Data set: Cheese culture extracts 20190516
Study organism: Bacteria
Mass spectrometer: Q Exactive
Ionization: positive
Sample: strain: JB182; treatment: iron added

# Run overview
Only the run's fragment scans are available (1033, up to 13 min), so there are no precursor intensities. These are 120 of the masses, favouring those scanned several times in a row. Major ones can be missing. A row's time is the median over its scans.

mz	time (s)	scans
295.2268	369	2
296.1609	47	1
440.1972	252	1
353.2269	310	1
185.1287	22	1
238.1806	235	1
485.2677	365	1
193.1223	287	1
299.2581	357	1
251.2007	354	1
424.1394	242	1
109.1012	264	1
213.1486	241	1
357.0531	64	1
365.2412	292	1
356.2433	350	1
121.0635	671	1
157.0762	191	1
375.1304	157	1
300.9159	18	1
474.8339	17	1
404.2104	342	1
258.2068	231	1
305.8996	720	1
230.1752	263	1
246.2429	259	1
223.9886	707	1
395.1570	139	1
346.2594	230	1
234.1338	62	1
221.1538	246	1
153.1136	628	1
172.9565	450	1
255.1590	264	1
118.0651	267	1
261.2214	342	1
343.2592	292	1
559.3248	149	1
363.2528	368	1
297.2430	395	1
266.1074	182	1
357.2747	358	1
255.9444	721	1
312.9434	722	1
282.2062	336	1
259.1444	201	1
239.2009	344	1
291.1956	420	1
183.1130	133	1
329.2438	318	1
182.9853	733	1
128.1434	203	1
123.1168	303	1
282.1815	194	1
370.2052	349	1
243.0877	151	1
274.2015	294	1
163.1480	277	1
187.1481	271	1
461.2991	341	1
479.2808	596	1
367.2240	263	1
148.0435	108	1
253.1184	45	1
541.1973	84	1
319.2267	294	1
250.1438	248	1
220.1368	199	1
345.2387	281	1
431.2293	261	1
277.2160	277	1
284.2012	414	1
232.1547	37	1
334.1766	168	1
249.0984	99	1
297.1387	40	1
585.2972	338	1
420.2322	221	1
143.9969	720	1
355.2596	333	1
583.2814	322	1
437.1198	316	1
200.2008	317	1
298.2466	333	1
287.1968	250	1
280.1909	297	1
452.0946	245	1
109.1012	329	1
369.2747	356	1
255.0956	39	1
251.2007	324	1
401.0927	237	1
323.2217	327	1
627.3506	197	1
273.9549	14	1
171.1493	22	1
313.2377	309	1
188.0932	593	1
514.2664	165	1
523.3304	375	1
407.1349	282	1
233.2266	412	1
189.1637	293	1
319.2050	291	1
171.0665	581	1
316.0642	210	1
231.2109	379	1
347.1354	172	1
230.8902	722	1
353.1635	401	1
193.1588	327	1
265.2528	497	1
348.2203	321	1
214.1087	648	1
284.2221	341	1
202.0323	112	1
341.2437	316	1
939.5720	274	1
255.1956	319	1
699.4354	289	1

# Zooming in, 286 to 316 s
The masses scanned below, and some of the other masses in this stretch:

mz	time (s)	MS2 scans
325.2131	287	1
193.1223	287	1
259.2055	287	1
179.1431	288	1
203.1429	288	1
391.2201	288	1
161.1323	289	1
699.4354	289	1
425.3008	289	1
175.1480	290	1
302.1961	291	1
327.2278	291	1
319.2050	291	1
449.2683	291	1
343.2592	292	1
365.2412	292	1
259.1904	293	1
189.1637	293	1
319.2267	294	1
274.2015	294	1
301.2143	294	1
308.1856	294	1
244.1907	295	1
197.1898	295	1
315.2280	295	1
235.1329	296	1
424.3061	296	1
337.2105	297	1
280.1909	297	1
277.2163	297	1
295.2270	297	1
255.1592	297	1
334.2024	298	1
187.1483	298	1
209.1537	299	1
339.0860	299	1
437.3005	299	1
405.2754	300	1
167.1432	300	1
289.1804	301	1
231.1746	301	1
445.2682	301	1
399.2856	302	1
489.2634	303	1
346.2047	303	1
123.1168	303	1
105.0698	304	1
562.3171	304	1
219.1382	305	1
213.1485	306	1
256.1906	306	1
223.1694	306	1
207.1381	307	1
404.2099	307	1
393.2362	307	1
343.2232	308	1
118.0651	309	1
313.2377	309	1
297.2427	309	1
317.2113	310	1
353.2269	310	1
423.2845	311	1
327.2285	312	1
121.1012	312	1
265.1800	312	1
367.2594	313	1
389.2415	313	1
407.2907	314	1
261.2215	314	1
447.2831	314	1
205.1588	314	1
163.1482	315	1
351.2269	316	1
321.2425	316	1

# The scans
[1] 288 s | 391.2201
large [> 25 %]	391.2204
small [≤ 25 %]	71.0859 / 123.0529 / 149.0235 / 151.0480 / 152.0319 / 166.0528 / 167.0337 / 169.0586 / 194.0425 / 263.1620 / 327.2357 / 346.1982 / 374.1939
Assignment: C19H32N2NaO5+; most likely C19H32N2O5 as [M+Na]+. No structure assigned. Class: Carboxylic acids and derivatives.
Peaks: 391.2204 C19H32N2NaO5+ (precursor) | 374.1939 C19H29NNaO5+ loss of NH3 | 346.1982 C18H29NNaO4+ loss of CH3NO | 263.1620 C14H24NaO3+ | 194.0425 C7H9NNaO4+ | 169.0586 C5H10N2NaO3+ | 167.0337 C8H7O4+ | 152.0319 C5H7NNaO3+ | 151.0480 C5H8N2NaO2+ | 149.0235 C8H5O3+ | 123.0529 C4H8N2NaO+ | 71.0859 C5H11+

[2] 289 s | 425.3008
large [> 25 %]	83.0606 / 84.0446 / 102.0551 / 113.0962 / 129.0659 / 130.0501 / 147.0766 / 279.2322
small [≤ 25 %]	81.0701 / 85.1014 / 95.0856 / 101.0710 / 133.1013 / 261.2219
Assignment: C23H41N2O5+; most likely C23H40N2O5 as [M+H]+. No structure assigned. Class: Carboxylic acids and derivatives.
Peaks: 279.2322 C18H31O2+ | 261.2219 C18H29O+ | 147.0766 C5H11N2O3+ | 133.1013 C10H13+ | 130.0501 C5H8NO3+ | 129.0659 C5H9N2O2+ | 113.0962 C7H13O+ | 102.0551 C4H8NO2+ | 101.0710 C4H9N2O+ | 95.0856 C7H11+ | 85.1014 C6H13+ | 84.0446 C4H6NO+ | 83.0606 C4H7N2+ | 81.0701 C6H9+

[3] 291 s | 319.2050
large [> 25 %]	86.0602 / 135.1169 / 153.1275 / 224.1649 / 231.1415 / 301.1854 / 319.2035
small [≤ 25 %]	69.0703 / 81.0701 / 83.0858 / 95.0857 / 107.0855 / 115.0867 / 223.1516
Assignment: Low-mass fragments fit 153.1275 C10H17O+, 135.1169 C10H15+, 115.0867 C5H11N2O+, 107.0855 C8H11+, 95.0857 C7H11+, 86.0602 C4H8NO+, 83.0858 C6H11+, 81.0701 C6H9+, 69.0703 C5H9+. Tentative formulas, best first: C15H31N2O3S+, score 0.23.

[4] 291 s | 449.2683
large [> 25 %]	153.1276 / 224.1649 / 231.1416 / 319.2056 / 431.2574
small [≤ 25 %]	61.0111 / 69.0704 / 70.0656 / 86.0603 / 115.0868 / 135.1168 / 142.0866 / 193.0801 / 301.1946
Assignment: Best ion formula, uncertain: C21H41N2O6S+. Another ion of the same compound would help confirm this.
Peaks: 431.2574 C21H39N2O5S+ loss of H2O | 319.2056 C15H31N2O3S+ | 301.1946 C15H29N2O2S+ | 231.1416 C12H23O2S+ | 224.1649 C13H22NO2+ | 193.0801 C10H13N2S+ | 153.1276 C10H17O+ | 142.0866 C7H12NO2+ | 135.1168 C10H15+ | 115.0868 C5H11N2O+ | 86.0603 C4H8NO+ | 70.0656 C4H8N+ | 69.0704 C5H9+ | 61.0111 C2H5S+

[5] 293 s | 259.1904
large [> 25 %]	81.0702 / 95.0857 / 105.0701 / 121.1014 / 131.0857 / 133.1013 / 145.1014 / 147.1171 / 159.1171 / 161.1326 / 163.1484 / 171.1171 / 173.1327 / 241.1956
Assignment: Best ion formula, uncertain: C14H27O4+.
Peaks: 173.1327 C13H17+ | 171.1171 C13H15+ | 163.1484 C12H19+ | 161.1326 C12H17+ | 159.1171 C12H15+ | 147.1171 C11H15+ | 145.1014 C11H13+ | 133.1013 C10H13+ | 131.0857 C10H11+ | 121.1014 C9H13+ | 105.0701 C8H9+ | 95.0857 C7H11+ | 81.0702 C6H9+

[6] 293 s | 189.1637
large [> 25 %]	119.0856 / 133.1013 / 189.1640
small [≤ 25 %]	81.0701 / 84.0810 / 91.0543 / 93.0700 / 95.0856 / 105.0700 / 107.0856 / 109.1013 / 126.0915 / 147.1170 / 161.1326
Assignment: Mass differences fit C2H4 to 161.1326, C3H6 to 147.1170, C4H8 to 133.1013. Low-mass fragments fit 161.1326 C12H17+, 147.1170 C11H15+, 133.1013 C10H13+, 119.0856 C9H11+, 109.1013 C8H13+, 107.0856 C8H11+, 105.0700 C8H9+, 95.0856 C7H11+, 93.0700 C7H9+, 91.0543 C7H7+, 81.0701 C6H9+. Often a marker: 91.0543 (benzyl or tropylium); isomers are possible.

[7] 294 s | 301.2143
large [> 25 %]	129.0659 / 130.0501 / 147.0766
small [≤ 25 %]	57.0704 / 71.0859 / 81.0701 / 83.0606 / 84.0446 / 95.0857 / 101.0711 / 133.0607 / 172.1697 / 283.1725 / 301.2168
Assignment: Composition C18H30NaO2+; not identified further. Another ion of the same compound would help confirm this. Much of the strong signal is not assigned to this ion.

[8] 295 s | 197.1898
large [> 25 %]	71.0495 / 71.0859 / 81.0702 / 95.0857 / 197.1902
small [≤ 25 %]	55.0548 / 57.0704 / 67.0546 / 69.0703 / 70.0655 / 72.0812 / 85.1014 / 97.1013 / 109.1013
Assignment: Low-mass fragments fit 109.1013 C8H13+, 97.1013 C7H13+, 95.0857 C7H11+, 85.1014 C6H13+, 81.0702 C6H9+, 71.0859 C5H11+, 71.0495 C4H7O+, 69.0703 C5H9+, 67.0546 C5H7+, 57.0704 C4H9+, 55.0548 C4H7+.

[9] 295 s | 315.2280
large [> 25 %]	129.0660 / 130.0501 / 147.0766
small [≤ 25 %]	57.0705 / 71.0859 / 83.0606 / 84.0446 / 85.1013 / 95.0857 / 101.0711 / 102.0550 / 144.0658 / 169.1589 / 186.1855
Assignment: Likely 5-amino-5-oxo-2-(undecanoylamino)pentanoic acid, CCCCCCCCCCC(=O)NC(CCC(N)=O)C(=O)O or a close isomer (C16H30N2O4, [M+H]+). Class: Carboxylic acids and derivatives.
Peaks: 186.1855 C11H24NO+ | 169.1589 C11H21O+ | 147.0766 C5H11N2O3+ | 130.0501 C5H8NO3+ | 129.0660 C5H9N2O2+ | 101.0711 C4H9N2O+ | 95.0857 C7H11+ | 85.1013 C6H13+ | 84.0446 C4H6NO+ | 83.0606 C4H7N2+ | 71.0859 C5H11+ | 57.0705 C4H9+

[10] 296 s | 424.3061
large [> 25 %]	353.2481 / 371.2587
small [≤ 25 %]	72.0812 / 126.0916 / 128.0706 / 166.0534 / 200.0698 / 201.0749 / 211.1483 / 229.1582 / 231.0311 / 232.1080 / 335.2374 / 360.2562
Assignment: Tentatively 3-Dehydrocholic acid, CC(CCC(=O)O)C1CCC2C3C(O)CC4CC(=O)CCC4(C)C3CC(O)C12C (C24H38O5, [M+NH4]+).
Peaks: 371.2587 C24H35O3+ loss of 2 H2O + NH3 | 353.2481 C24H33O2+ | 335.2374 C24H31O+
Chance of each structure for C24H38O5 [M+NH4]+: 68% 3-Dehydrocholic acid, CC(CCC(=O)O)C1CCC2C3C(O)CC4CC(=O)CCC4(C)C3CC(O)C12C | 5% CC(CCC(=O)O)C1CCC2C3CCC4CC(O)CC(=O)C4(C)C3CC(O)C12C | 27% none of these

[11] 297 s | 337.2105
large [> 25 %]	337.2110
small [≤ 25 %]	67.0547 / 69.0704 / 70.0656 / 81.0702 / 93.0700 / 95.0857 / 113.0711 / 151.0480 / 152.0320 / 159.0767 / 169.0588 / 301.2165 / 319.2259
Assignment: Comes out with scan 9, and the two masses fit one molecule, C16H30N2O4, as [M+H]+ there and [M+Na]+ here. Tentatively 5-amino-5-oxo-2-(undecanoylamino)pentanoic acid, CCCCCCCCCCC(=O)NC(CCC(N)=O)C(=O)O or a related isomer (C16H30N2O4, [M+Na]+). Class: Carboxylic acids and derivatives. Another ion of the same compound would help confirm this.
Peaks: 337.2110 C16H30N2NaO4+ (precursor) | 169.0588 C5H10N2NaO3+ | 159.0767 C6H11N2O3+ | 152.0320 C5H7NNaO3+ | 151.0480 C5H8N2NaO2+ | 113.0711 C5H9N2O+ | 95.0857 C7H11+ | 93.0700 C7H9+ | 81.0702 C6H9+ | 70.0656 C4H8N+ | 69.0704 C5H9+ | 67.0547 C5H7+

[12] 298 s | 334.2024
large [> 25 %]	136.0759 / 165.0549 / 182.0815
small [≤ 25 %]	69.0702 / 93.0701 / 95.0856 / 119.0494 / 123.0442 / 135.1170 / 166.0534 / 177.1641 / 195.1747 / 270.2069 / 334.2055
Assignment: C19H28NO4+; most likely C19H27NO4 as [M+H]+. No structure assigned. Class: Carboxylic acids and derivatives.
Peaks: 334.2055 C19H28NO4+ (precursor) | 195.1747 C13H23O+ | 182.0815 C9H12NO3+ | 177.1641 C13H21+ | 165.0549 C9H9O3+ | 136.0759 C8H10NO+ | 135.1170 C10H15+ | 123.0442 C7H7O2+ | 119.0494 C8H7O+ | 95.0856 C7H11+ | 93.0701 C7H9+ | 69.0702 C5H9+

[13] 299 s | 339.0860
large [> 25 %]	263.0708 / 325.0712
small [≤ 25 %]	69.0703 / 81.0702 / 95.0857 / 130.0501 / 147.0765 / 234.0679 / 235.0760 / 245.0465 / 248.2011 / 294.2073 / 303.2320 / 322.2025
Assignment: Low-mass fragments fit 147.0765 C5H11N2O3+, 130.0501 C5H8NO3+, 95.0857 C7H11+, 81.0702 C6H9+, 69.0703 C5H9+. Tentative formulas, best first: C11H19N2O8S+, score 0.25.

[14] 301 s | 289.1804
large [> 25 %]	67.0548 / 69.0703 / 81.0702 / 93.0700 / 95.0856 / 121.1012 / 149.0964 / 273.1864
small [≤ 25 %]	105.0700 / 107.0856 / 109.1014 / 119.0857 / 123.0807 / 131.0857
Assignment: Composition C18H25O3+; not identified further.
Peaks: 149.0964 C10H13O+ | 131.0857 C10H11+ | 123.0807 C8H11O+ | 121.1012 C9H13+ | 119.0857 C9H11+ | 109.1014 C8H13+ | 107.0856 C8H11+ | 105.0700 C8H9+ | 95.0856 C7H11+ | 93.0700 C7H9+ | 81.0702 C6H9+ | 69.0703 C5H9+ | 67.0548 C5H7+

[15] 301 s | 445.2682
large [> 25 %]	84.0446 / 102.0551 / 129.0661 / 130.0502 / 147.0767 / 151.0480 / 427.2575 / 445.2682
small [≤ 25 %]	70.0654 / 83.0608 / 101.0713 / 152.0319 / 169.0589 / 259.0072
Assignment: C23H38N2NaO5+; most likely C23H38N2O5 as [M+Na]+. No structure assigned. Class: Carboxylic acids and derivatives. This scan alone may not settle the call.
Peaks: 445.2682 C23H38N2NaO5+ (precursor) | 427.2575 C23H36N2NaO4+ loss of H2O | 169.0589 C5H10N2NaO3+ | 152.0319 C5H7NNaO3+ | 151.0480 C5H8N2NaO2+ | 147.0767 C5H11N2O3+ | 130.0502 C5H8NO3+ | 129.0661 C5H9N2O2+ | 102.0551 C4H8NO2+ | 101.0713 C4H9N2O+ | 84.0446 C4H6NO+ | 83.0608 C4H7N2+ | 70.0654 C4H8N+

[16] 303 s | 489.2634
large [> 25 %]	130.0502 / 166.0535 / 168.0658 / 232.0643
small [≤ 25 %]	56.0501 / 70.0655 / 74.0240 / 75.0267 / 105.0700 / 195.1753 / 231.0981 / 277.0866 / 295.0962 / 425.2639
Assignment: Tentative formulas, best first: C23H41N2O7S+, score 0.51. If C23H41N2O7S+: assigned product ions: 425.2639 C22H37N2O6+, 295.0962 C10H19N2O6S+, 277.0866 C10H17N2O5S+, 232.0643 C9H14NO4S+, 231.0981 C9H15N2O5+, 195.1753 C13H23O+, 168.0658 C8H10NO3+, 166.0535 C5H12NO3S+, 130.0502 C5H8NO3+, 105.0700 C8H9+, 75.0267 C3H7S+, 74.0240 C2H4NO2+, 70.0655 C4H8N+, 56.0501 C3H6N+.

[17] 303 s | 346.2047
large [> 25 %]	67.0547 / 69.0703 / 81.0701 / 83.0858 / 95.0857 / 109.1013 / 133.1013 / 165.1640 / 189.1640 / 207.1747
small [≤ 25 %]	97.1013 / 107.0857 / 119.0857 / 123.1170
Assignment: Composition C17H32NO4S+; not identified further.
Peaks: 207.1747 C14H23O+ | 189.1640 C14H21+ | 165.1640 C12H21+ | 133.1013 C10H13+ | 123.1170 C9H15+ | 119.0857 C9H11+ | 109.1013 C8H13+ | 107.0857 C8H11+ | 97.1013 C7H13+ | 95.0857 C7H11+ | 83.0858 C6H11+ | 81.0701 C6H9+ | 69.0703 C5H9+ | 67.0547 C5H7+

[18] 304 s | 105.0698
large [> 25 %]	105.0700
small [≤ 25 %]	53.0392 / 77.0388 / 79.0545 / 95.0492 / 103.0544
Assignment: Composition C8H9+; not identified further.

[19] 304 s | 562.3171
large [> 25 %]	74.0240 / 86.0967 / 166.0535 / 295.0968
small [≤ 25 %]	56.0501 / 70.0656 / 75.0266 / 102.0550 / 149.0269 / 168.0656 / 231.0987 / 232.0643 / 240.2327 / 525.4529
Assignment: Low-mass fragments fit 168.0656 C8H10NO3+, 102.0550 C4H8NO2+, 86.0967 C5H12N+, 74.0240 C2H4NO2+. Often a marker: 86.0967 (leucine or isoleucine immonium); isomers are possible.

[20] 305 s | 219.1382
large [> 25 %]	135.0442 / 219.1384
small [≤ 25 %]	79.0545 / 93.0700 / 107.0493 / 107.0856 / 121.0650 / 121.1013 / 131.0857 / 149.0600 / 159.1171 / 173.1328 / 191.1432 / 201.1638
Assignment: Composition C14H19O2+; not identified further.
Peaks: 219.1384 C14H19O2+ (precursor) | 149.0600 C9H9O2+ loss of C5H10 | 135.0442 C8H7O2+ loss of C6H12 | 107.0493 C7H7O+ | 93.0700 C7H9+ | 79.0545 C6H7+

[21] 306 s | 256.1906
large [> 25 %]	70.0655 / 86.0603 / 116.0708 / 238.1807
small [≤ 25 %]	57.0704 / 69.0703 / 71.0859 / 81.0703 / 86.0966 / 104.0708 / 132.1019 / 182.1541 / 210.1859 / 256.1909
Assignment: Level 3: related to the [M+H]+ ion of a known compound, CCCCCCCCC(=O)NC(CCC)C(=O)O, with -H2 (-2.0157 Da). Ion C14H26NO3+, neutral C14H25NO3. The link is tentative.
Peaks: 256.1909 C14H26NO3+ (precursor) | 238.1807 C14H24NO2+ loss of H2O | 210.1859 C13H24NO+ loss of CH2O2 | 132.1019 C6H14NO2+ | 116.0708 C5H10NO2+ | 86.0966 C5H12N+ | 86.0603 C4H8NO+ | 81.0703 C6H9+ | 71.0859 C5H11+ | 70.0655 C4H8N+ | 69.0703 C5H9+ | 57.0704 C4H9+

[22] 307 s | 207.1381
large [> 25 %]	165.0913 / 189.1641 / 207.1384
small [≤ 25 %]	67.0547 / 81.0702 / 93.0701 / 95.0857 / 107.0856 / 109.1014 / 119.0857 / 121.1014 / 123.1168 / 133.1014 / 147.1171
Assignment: Composition C13H19O2+; not identified further.
Peaks: 207.1384 C13H19O2+ (precursor) | 165.0913 C10H13O2+ loss of C3H6 | 147.1171 C11H15+ loss of C2H4O2 | 133.1014 C10H13+ loss of C3H6O2 | 123.1168 C9H15+ loss of C4H4O2 | 121.1014 C9H13+ loss of C4H6O2 | 119.0857 C9H11+ loss of C4H8O2 | 109.1014 C8H13+ loss of C5H6O2 | 107.0856 C8H11+ | 95.0857 C7H11+ | 93.0701 C7H9+ | 81.0702 C6H9+ | 67.0547 C5H7+

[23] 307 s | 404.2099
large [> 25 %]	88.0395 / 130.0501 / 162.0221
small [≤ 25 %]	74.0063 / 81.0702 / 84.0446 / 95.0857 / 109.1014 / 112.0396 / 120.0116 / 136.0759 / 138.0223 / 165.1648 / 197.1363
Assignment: Best ion formula, uncertain: C19H34NO6S+. Another ion of the same compound would help confirm this.
Peaks: 197.1363 C12H21S+ | 165.1648 C12H21+ | 162.0221 C5H8NO3S+ | 138.0223 C3H8NO3S+ | 136.0759 C8H10NO+ | 130.0501 C5H8NO3+ | 120.0116 C3H6NO2S+ | 112.0396 C5H6NO2+ | 109.1014 C8H13+ | 95.0857 C7H11+ | 88.0395 C3H6NO2+ | 84.0446 C4H6NO+ | 81.0702 C6H9+ | 74.0063 C2H4NS+

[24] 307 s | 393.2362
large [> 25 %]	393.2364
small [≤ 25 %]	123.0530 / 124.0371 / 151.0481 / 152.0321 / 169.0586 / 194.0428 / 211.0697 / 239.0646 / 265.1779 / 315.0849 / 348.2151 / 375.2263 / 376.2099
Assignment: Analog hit: 3-hydroxylauroyl glutamine | CCCCCCCCCC(O)CC(=O)NC(CCC(N)=O)C(=O)O | [M+Na]+ | delta +26.0157 | +C2H2. Ion C19H34N2NaO5+, neutral C19H34N2O5. Suggests C2H2 more (two carbons and a double bond).
Peaks: 393.2364 C19H34N2NaO5+ (precursor) | 376.2099 C19H31NNaO5+ loss of NH3 | 375.2263 C19H32N2NaO4+ loss of H2O | 348.2151 C18H31NNaO4+ loss of CH3NO | 265.1779 C14H26NaO3+ | 211.0697 C7H12N2NaO4+ | 194.0428 C7H9NNaO4+ | 169.0586 C5H10N2NaO3+ | 152.0321 C5H7NNaO3+ | 151.0481 C5H8N2NaO2+ | 123.0530 C4H8N2NaO+

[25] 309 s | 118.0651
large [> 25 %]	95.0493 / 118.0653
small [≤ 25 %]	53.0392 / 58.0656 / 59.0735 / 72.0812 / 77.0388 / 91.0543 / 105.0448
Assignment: Composition C8H8N+; not identified further.

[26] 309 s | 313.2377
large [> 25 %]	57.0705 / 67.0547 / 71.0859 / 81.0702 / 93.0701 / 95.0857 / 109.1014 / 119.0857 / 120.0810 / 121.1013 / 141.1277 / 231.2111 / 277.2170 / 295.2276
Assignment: Mass differences fit H2O to 295.2276, 2 H2O to 277.2170. Low-mass fragments fit 141.1277 C9H17O+, 121.1013 C9H13+, 120.0810 C8H10N+, 109.1014 C8H13+, 95.0857 C7H11+, 93.0701 C7H9+, 81.0702 C6H9+, 71.0859 C5H11+, 67.0547 C5H7+, 57.0705 C4H9+. Often a marker: 120.0810 (phenylalanine immonium); isomers are possible.

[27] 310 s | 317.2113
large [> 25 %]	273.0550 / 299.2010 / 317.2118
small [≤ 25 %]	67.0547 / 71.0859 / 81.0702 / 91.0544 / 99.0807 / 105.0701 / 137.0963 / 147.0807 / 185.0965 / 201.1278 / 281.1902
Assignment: Composition C20H29O3+; not identified further.
Peaks: 317.2118 C20H29O3+ (precursor) | 299.2010 C20H27O2+ loss of H2O | 281.1902 C20H25O+ loss of 2 H2O | 201.1278 C14H17O+ | 185.0965 C13H13O+ | 147.0807 C10H11O+ | 137.0963 C9H13O+ | 105.0701 C8H9+ | 99.0807 C6H11O+ | 91.0544 C7H7+ | 81.0702 C6H9+ | 71.0859 C5H11+ | 67.0547 C5H7+
Chance of each structure: 20% 7-[2-oxo-4-(3-oxooct-1-enyl)cyclopentyl]hept-5-enoic acid, CCCCCC(=O)C=CC1CC(=O)C(CC=CCCCC(=O)O)C1 as [M+H-H2O]+ | 11% prostaglandin J2, CCCCCC(O)C=CC1=C(C=CCCCCC(=O)O)CCC1=O as [M+H-H2O]+ | 4% CCCCC=CC=CC1=C(C=CCCCCC(=O)O)CCC1=O as [M+H]+ | 65% none of these

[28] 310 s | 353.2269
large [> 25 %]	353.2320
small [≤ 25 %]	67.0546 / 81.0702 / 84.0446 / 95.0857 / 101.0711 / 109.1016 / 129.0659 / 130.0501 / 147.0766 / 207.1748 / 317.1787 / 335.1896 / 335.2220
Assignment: Low-mass fragments fit 147.0766 C5H11N2O3+, 130.0501 C5H8NO3+, 129.0659 C5H9N2O2+, 109.1016 C8H13+, 101.0711 C4H9N2O+, 95.0857 C7H11+, 84.0446 C4H6NO+, 81.0702 C6H9+, 67.0546 C5H7+. Often a marker: 84.0446 (glutamate or glutamine fragment); isomers are possible.

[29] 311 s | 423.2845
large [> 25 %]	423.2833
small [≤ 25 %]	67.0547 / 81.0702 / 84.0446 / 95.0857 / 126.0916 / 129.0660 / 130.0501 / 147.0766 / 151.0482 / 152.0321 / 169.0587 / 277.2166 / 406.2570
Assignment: Best ion formula, uncertain: C21H40N2NaO5+. Another ion of the same compound would help confirm this.
Peaks: 423.2833 C21H40N2NaO5+ (precursor) | 406.2570 C21H37NNaO5+ loss of NH3 | 277.2166 C18H29O2+ | 169.0587 C5H10N2NaO3+ | 152.0321 C5H7NNaO3+ | 151.0482 C5H8N2NaO2+ | 147.0766 C5H11N2O3+ | 130.0501 C5H8NO3+ | 129.0660 C5H9N2O2+ | 126.0916 C7H12NO+ | 95.0857 C7H11+ | 84.0446 C4H6NO+ | 81.0702 C6H9+ | 67.0547 C5H7+

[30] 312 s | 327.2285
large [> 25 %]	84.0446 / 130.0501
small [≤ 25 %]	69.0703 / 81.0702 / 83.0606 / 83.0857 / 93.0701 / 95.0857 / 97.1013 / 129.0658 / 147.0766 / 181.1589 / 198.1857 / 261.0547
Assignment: Composition C17H31N2O4+; not identified further. Class: Carboxylic acids and derivatives.
Peaks: 198.1857 C12H24NO+ | 181.1589 C12H21O+ | 147.0766 C5H11N2O3+ | 130.0501 C5H8NO3+ | 129.0658 C5H9N2O2+ | 97.1013 C7H13+ | 95.0857 C7H11+ | 93.0701 C7H9+ | 84.0446 C4H6NO+ | 83.0857 C6H11+ | 83.0606 C4H7N2+ | 81.0702 C6H9+ | 69.0703 C5H9+

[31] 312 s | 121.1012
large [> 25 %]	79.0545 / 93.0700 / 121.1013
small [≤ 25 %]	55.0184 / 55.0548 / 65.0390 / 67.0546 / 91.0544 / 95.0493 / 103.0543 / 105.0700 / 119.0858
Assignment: Composition C9H13+; not identified further.
Peaks: 121.1013 C9H13+ (precursor) | 105.0700 C8H9+ loss of CH4 | 93.0700 C7H9+ loss of C2H4 | 91.0544 C7H7+ loss of C2H6 | 79.0545 C6H7+ loss of C3H6 | 67.0546 C5H7+ loss of C4H6 | 55.0548 C4H7+ loss of C5H6

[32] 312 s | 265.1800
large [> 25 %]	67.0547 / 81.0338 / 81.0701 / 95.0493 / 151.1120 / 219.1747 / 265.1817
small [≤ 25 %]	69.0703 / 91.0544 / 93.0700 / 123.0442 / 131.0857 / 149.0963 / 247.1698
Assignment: Composition C16H25O3+; not identified further.
Peaks: 265.1817 C16H25O3+ (precursor) | 247.1698 C16H23O2+ loss of H2O | 219.1747 C15H23O+ loss of CH2O2 | 151.1120 C10H15O+ | 149.0963 C10H13O+ | 131.0857 C10H11+ | 123.0442 C7H7O2+ | 95.0493 C6H7O+ | 93.0700 C7H9+ | 91.0544 C7H7+ | 81.0701 C6H9+ | 81.0338 C5H5O+ | 69.0703 C5H9+ | 67.0547 C5H7+

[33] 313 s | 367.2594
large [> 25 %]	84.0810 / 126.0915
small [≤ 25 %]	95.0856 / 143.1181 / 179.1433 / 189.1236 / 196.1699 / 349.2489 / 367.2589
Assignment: C20H35N2O4+; most likely C20H34N2O4 as [M+H]+. No structure assigned. Class: Carboxylic acids and derivatives.
Peaks: 367.2589 C20H35N2O4+ (precursor) | 189.1236 C8H17N2O3+ | 143.1181 C7H15N2O+ | 126.0915 C7H12NO+ | 84.0810 C5H10N+

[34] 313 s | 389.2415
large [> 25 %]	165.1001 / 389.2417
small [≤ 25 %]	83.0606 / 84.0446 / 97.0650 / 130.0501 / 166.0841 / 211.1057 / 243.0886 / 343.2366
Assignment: Elutes with scan 33, and together they fit one molecule, C20H34N2O4, as [M+H]+ there and [M+Na]+ here. The ion is then C20H34N2NaO4+.
Peaks: 389.2417 C20H34N2NaO4+ (precursor) | 211.1057 C8H16N2NaO3+ | 166.0841 C7H13NNaO2+ | 165.1001 C7H14N2NaO+

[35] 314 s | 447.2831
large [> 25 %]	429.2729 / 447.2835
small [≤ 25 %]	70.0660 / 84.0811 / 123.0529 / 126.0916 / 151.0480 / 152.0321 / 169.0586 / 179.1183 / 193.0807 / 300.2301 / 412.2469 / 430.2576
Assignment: C23H40N2NaO5+; most likely C23H40N2O5 as [M+Na]+. No structure assigned. Class: Carboxylic acids and derivatives.
Peaks: 447.2835 C23H40N2NaO5+ (precursor) | 430.2576 C23H37NNaO5+ loss of NH3 | 429.2729 C23H38N2NaO4+ loss of H2O | 300.2301 C18H31NNaO+ | 179.1183 C10H15N2O+ | 169.0586 C5H10N2NaO3+ | 152.0321 C5H7NNaO3+ | 151.0480 C5H8N2NaO2+ | 126.0916 C7H12NO+ | 123.0529 C4H8N2NaO+ | 84.0811 C5H10N+

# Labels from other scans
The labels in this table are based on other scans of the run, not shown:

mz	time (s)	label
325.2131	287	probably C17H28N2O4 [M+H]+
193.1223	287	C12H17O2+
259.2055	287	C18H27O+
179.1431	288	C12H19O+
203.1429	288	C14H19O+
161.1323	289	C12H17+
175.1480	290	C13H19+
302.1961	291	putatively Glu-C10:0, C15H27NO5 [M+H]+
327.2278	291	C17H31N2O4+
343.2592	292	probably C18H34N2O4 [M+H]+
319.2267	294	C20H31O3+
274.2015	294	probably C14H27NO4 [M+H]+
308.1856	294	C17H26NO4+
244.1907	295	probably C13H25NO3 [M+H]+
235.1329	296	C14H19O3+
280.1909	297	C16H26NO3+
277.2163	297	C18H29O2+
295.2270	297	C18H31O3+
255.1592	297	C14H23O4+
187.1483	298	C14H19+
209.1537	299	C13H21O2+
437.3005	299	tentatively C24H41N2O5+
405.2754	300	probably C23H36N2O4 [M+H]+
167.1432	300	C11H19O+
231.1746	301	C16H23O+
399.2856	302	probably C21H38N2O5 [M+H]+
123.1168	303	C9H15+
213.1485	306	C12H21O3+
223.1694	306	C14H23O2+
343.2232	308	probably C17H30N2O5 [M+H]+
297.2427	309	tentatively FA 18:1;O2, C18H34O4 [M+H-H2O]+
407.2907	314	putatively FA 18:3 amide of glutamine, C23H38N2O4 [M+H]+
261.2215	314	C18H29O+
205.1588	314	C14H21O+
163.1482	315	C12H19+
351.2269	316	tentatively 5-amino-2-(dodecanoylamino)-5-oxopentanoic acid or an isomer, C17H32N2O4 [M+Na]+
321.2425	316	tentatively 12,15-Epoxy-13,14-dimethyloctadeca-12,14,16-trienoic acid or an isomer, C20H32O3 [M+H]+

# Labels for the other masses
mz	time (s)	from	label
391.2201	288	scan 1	probably C19H32N2O5 [M+Na]+
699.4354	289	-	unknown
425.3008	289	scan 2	probably C23H40N2O5 [M+H]+
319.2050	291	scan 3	unknown
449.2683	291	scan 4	tentatively C21H41N2O6S+
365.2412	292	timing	probably [M+Na]+ of the molecule that gives 343.2592 (C18H34N2O4)
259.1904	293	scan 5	tentatively C14H27O4+
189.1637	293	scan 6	unknown
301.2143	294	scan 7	probably C18H30NaO2+ (the spectrum may be mixed)
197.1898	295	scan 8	unknown
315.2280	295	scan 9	likely 5-amino-5-oxo-2-(undecanoylamino)pentanoic acid or an isomer, C16H30N2O4 [M+H]+
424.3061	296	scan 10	tentatively 3-Dehydrocholic acid, C24H38O5 [M+NH4]+
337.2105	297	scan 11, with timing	probably [M+Na]+ of the molecule that gives 315.2280 (C16H30N2O4)
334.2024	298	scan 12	probably C19H27NO4 [M+H]+
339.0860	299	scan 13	unknown
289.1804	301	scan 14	C18H25O3+
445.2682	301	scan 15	probably C23H38N2O5 [M+Na]+
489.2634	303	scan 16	unknown
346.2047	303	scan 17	C17H32NO4S+
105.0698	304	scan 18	probably C8H9+
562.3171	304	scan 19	unknown
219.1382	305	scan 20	C14H19O2+
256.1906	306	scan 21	probably C14H25NO3 [M+H]+
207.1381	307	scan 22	C13H19O2+
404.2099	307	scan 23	tentatively C19H34NO6S+
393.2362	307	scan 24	probably C19H34N2O5 [M+Na]+
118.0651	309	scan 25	probably C8H8N+
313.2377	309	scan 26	unknown
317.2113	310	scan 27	C20H29O3+
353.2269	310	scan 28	unknown
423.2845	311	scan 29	tentatively C21H40N2NaO5+
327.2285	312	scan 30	C17H31N2O4+
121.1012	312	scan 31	C9H13+
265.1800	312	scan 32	C16H25O3+
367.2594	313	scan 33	probably C20H34N2O4 [M+H]+
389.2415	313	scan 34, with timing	probably [M+Na]+ of the molecule that gives 367.2594 (C20H34N2O4)
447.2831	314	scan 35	probably C23H40N2O5 [M+Na]+

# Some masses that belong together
- At 292 s, 2 masses probably come from one molecule, C18H34N2O4: 343.2592 [M+H]+ and 365.2412 [M+Na]+.
- At 295 s, 2 masses probably come from one molecule, likely 5-amino-5-oxo-2-(undecanoylamino)pentanoic acid or an isomer (C16H30N2O4): 315.2280 [M+H]+ and 337.2105 [M+Na]+.
- At 313 s, 2 masses probably come from one molecule, C20H34N2O4: 367.2594 [M+H]+ and 389.2415 [M+Na]+.